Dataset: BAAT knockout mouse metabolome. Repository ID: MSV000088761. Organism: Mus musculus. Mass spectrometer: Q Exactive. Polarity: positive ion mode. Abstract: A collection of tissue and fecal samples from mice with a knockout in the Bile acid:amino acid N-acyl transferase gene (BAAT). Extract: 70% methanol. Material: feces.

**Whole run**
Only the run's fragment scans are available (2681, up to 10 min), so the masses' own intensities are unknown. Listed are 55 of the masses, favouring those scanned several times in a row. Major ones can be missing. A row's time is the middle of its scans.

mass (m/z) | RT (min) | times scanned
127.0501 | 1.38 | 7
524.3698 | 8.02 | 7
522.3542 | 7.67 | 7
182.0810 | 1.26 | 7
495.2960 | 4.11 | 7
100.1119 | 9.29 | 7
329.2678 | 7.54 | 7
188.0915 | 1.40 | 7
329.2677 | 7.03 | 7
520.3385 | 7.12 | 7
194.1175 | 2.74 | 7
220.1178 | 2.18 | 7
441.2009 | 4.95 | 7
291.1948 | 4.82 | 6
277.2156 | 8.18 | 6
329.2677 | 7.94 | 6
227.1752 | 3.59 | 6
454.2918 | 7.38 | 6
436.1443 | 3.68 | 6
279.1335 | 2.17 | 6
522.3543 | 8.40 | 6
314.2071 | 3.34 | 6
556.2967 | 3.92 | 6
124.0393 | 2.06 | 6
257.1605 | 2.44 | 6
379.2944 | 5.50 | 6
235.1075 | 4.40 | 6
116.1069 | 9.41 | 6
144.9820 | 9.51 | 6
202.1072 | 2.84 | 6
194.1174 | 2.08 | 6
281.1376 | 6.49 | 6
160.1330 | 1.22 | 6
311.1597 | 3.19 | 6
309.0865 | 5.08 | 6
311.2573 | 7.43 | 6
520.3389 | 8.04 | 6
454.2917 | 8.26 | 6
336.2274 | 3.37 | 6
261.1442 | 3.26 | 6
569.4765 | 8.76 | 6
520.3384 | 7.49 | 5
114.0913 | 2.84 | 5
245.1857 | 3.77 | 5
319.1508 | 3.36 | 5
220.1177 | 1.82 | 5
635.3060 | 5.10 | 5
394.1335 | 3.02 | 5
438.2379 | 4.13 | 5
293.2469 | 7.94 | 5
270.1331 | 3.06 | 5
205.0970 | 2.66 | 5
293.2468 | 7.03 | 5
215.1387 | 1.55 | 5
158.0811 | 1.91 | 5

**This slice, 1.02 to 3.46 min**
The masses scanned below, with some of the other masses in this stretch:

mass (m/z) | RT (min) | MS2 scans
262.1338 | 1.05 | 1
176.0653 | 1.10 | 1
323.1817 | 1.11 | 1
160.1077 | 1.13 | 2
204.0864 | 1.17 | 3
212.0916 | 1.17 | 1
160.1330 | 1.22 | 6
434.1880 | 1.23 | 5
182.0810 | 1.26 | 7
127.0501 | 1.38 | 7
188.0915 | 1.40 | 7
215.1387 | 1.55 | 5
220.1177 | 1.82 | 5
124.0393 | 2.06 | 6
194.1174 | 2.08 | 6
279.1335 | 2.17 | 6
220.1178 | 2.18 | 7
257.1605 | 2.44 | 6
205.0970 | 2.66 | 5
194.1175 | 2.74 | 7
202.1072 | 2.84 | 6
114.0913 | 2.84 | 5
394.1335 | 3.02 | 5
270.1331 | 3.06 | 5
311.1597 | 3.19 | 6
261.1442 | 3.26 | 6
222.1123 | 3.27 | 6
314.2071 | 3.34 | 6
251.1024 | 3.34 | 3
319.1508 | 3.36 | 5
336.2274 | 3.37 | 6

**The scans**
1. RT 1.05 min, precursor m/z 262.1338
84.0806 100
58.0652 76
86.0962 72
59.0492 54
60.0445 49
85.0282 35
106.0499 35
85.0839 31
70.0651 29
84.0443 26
Fragments with one fitting formula: 84.0806 C5H10N+, 70.0651 C4H8N+, 60.0445 C2H6NO+, 59.0492 C3H7O+, 58.0652 C3H8N+.

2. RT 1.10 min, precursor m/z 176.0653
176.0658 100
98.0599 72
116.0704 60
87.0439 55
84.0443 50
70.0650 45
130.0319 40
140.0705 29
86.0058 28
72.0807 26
Ion formula probably C5H10N3O4+. May be an in-source fragment.

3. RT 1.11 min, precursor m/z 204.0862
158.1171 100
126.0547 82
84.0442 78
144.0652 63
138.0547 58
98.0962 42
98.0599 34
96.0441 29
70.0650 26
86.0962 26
The ion is C8H14NO5+. This scan alone may not settle the call. (p = 0.98).
Assigned peaks:
- 70.0650: C4H8N+ (loss of C4H6O5)
- 84.0442: C4H6NO+ (loss of C4H8O4)
- 86.0962: C5H12N+ (loss of C3H2O5)
- 96.0441: C5H6NO+ (loss of C3H8O4)
- 98.0599: C5H8NO+ (loss of C3H6O4)
- 98.0962: C6H12N+ (loss of C2H2O5)
- 126.0547: C6H8NO2+ (loss of C2H6O3)
- 138.0547: C7H8NO2+
- 144.0652: C6H10NO3+ (loss of C2H4O2)
Possible structures (probability):
- N-Acetyl-D-Mannosamine, CC(=O)NC(C=O)C(O)C(O)C(O)CO as [M+H-H2O]+, p=18%
- N-acetylglucosamine, CC(=O)NC1C(O)OC(CO)C(O)C1O as [M+H-H2O]+, p=7%
- 2-(propanoylamino)pentanedioic acid, CCC(=O)NC(CCC(=O)O)C(=O)O as [M+H]+, p=5%
- other, p=70%

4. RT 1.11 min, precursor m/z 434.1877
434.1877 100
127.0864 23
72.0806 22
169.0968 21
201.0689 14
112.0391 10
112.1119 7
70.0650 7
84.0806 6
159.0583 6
C17H32N5O4S2+; most likely C17H31N5O4S2 as [M+H]+. No structure assigned. (p = 0.85). Class: Carboxylic acids and derivatives.
Assigned peaks:
- 70.0650: C4H8N+
- 72.0806: C4H10N+
- 84.0806: C5H10N+
- 112.0391: C5H6NO2+
- 112.1119: C7H14N+
- 127.0864: C6H11N2O+
- 159.0583: C6H11N2OS+
- 169.0968: C8H13N2O2+
- 434.1877: precursor

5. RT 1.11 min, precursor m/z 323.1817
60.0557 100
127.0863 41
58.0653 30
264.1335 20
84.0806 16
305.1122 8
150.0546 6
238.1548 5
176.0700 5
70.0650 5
Ion formula probably C14H23N6O3+. (p = 0.58).
Assigned peaks:
- 58.0653: C3H8N+
- 70.0650: C4H8N+
- 84.0806: C5H10N+
- 127.0863: C6H11N2O+ (loss of C8H12N4O2)
- 150.0546: C8H8NO2+ (loss of C6H15N5O)
- 176.0700: C10H10NO2+ (loss of C4H13N5O)
- 238.1548: C12H20N3O2+ (loss of C2H3N3O)
- 264.1335: C13H18N3O3+ (loss of CH5N3)

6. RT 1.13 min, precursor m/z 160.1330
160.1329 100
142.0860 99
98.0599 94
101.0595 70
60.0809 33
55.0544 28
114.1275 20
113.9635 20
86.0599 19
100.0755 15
The ion is C8H18NO2+. (p = 1.00).
Assigned peaks:
- 55.0544: C4H7+ (loss of C4H11NO2)
- 60.0809: C3H10N+ (loss of C5H8O2)
- 86.0599: C4H8NO+ (loss of C4H10O)
- 98.0599: C5H8NO+
- 100.0755: C5H10NO+ (loss of C3H8O)
- 101.0595: C5H9O2+ (loss of C3H9N)
- 114.1275: C7H16N+ (loss of CH2O2)
- 160.1329: precursor

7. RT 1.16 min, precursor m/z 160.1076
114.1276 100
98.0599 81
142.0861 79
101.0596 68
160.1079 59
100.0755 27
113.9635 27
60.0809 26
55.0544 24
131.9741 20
C6H14N3O2+; most likely C6H13N3O2 as [M+H]+. No structure assigned. (p = 0.71).
Assigned peaks:
- 55.0544: C4H7+ (loss of C2H7N3O2)
- 60.0809: C3H10N+ (loss of C3H4N2O2)
- 98.0599: C5H8NO+ (loss of CH6N2O)
- 100.0755: C5H10NO+ (loss of CH4N2O)
- 101.0596: C5H9O2+ (loss of CH5N3)
- 160.1079: precursor
Possible structures for C6H13N3O2 [M+H]+ (probability):
- delta-guanidinovaleric acid, N=C(N)NCCCCC(=O)O, p=20%
- 4-(diaminomethylideneamino)-2-methylbutanoic acid, CC(CCN=C(N)N)C(=O)O, p=3%
- other, p=77%

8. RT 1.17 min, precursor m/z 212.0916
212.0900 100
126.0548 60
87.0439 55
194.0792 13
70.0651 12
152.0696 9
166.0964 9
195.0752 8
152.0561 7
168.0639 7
C10H14NO4+; most likely C10H13NO4 as [M+H]+. No structure assigned. (p = 0.85).
Assigned peaks:
- 70.0651: C4H8N+ (loss of C6H6O4)
- 87.0439: C4H7O2+ (loss of C6H7NO2)
- 126.0548: C6H8NO2+ (loss of C4H6O2)
- 152.0696: C8H10NO2+ (loss of C2H4O2)
- 212.0900: precursor

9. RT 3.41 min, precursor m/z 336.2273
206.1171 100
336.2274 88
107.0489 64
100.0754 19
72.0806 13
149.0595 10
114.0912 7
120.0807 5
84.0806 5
C18H30N3O3+; most likely C18H29N3O3 as [M+H]+. No structure assigned. (p = 0.98).
Assigned peaks:
- 72.0806: C4H10N+
- 84.0806: C5H10N+
- 100.0754: C5H10NO+
- 107.0489: C7H7O+
- 114.0912: C6H12NO+
- 120.0807: C8H10N+
- 149.0595: C9H9O2+ (loss of C9H21N3O)
- 206.1171: C12H16NO2+ (loss of C6H14N2O)
- 336.2274: precursor
Possible structures for C18H29N3O3 [M+H]+ (probability):
- CC(=O)NCCCCNCCCNC(=O)CCc1ccc(O)cc1 (in silico), p=20%
- CC(=O)NCCCNCCCCNC(=O)CCc1ccc(O)cc1 (in silico), p=3%
- other, p=77%

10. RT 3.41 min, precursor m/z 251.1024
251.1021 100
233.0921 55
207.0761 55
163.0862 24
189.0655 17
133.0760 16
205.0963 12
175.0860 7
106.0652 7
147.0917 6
The ion is C12H15N2O4+. (p = 1.00).
Assigned peaks:
- 106.0652: C7H8N+ (loss of C5H7NO4)
- 133.0760: C8H9N2+ (loss of C4H6O4)
- 147.0917: C9H11N2+ (loss of C3H4O4)
- 163.0862: C9H11N2O+ (loss of C3H4O3)
- 175.0860: C10H11N2O+ (loss of C2H4O3)
- 189.0655: C10H9N2O2+ (loss of C2H6O2)
- 205.0963: C11H13N2O2+ (loss of CH2O2)
- 207.0761: C10H11N2O3+ (loss of C2H4O)
- 233.0921: C12H13N2O3+ (loss of H2O)
- 251.1021: precursor

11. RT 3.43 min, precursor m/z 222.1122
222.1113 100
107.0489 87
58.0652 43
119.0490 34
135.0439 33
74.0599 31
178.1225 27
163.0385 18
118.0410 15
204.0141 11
The ion is C12H16NO3+. (p = 0.99).
Assigned peaks:
- 58.0652: C3H8N+ (loss of C9H8O3)
- 74.0599: C3H8NO+ (loss of C9H8O2)
- 107.0489: C7H7O+ (loss of C5H9NO2)
- 118.0410: C8H6O+•
- 119.0490: C8H7O+ (loss of C4H9NO2)
- 135.0439: C8H7O2+ (loss of C4H9NO)
- 163.0385: C9H7O3+ (loss of C3H9N)
- 178.1225: C11H16NO+ (loss of CO2)
- 222.1113: precursor

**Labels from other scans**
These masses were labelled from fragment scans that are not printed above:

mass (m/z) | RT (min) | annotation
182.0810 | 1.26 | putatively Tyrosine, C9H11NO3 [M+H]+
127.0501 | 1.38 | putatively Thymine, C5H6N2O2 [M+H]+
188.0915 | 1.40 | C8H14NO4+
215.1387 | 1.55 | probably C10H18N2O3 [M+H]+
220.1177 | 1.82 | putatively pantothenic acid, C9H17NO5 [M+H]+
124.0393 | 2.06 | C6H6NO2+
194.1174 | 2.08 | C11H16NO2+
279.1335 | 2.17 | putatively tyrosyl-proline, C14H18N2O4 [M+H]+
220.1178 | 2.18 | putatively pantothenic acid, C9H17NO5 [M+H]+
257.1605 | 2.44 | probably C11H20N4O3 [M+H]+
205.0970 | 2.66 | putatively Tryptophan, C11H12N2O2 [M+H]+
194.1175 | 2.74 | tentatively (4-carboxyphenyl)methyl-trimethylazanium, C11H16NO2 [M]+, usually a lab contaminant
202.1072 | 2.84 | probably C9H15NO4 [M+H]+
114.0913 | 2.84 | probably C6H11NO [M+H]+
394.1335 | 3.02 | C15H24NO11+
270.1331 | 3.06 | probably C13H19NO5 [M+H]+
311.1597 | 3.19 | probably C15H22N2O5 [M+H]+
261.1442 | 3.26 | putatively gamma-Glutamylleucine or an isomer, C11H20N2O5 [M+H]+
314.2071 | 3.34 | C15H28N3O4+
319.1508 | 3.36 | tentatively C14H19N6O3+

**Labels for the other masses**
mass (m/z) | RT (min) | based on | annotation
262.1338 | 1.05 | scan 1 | unlabelled
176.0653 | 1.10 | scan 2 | tentatively C5H10N3O4+
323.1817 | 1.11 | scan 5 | tentatively C14H23N6O3+
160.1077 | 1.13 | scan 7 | probably C6H13N3O2 [M+H]+
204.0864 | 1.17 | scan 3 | probably C8H14NO5+
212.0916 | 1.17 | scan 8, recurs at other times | probably C10H13NO4 [M+H]+ (perhaps background, or a peak's tail)
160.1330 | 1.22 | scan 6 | C8H18NO2+
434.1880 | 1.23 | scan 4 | probably C17H31N5O4S2 [M+H]+
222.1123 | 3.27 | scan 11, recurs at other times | C12H16NO3+ (perhaps background, or a peak's tail)
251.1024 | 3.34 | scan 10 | C12H15N2O4+
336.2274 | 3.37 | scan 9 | probably C18H29N3O3 [M+H]+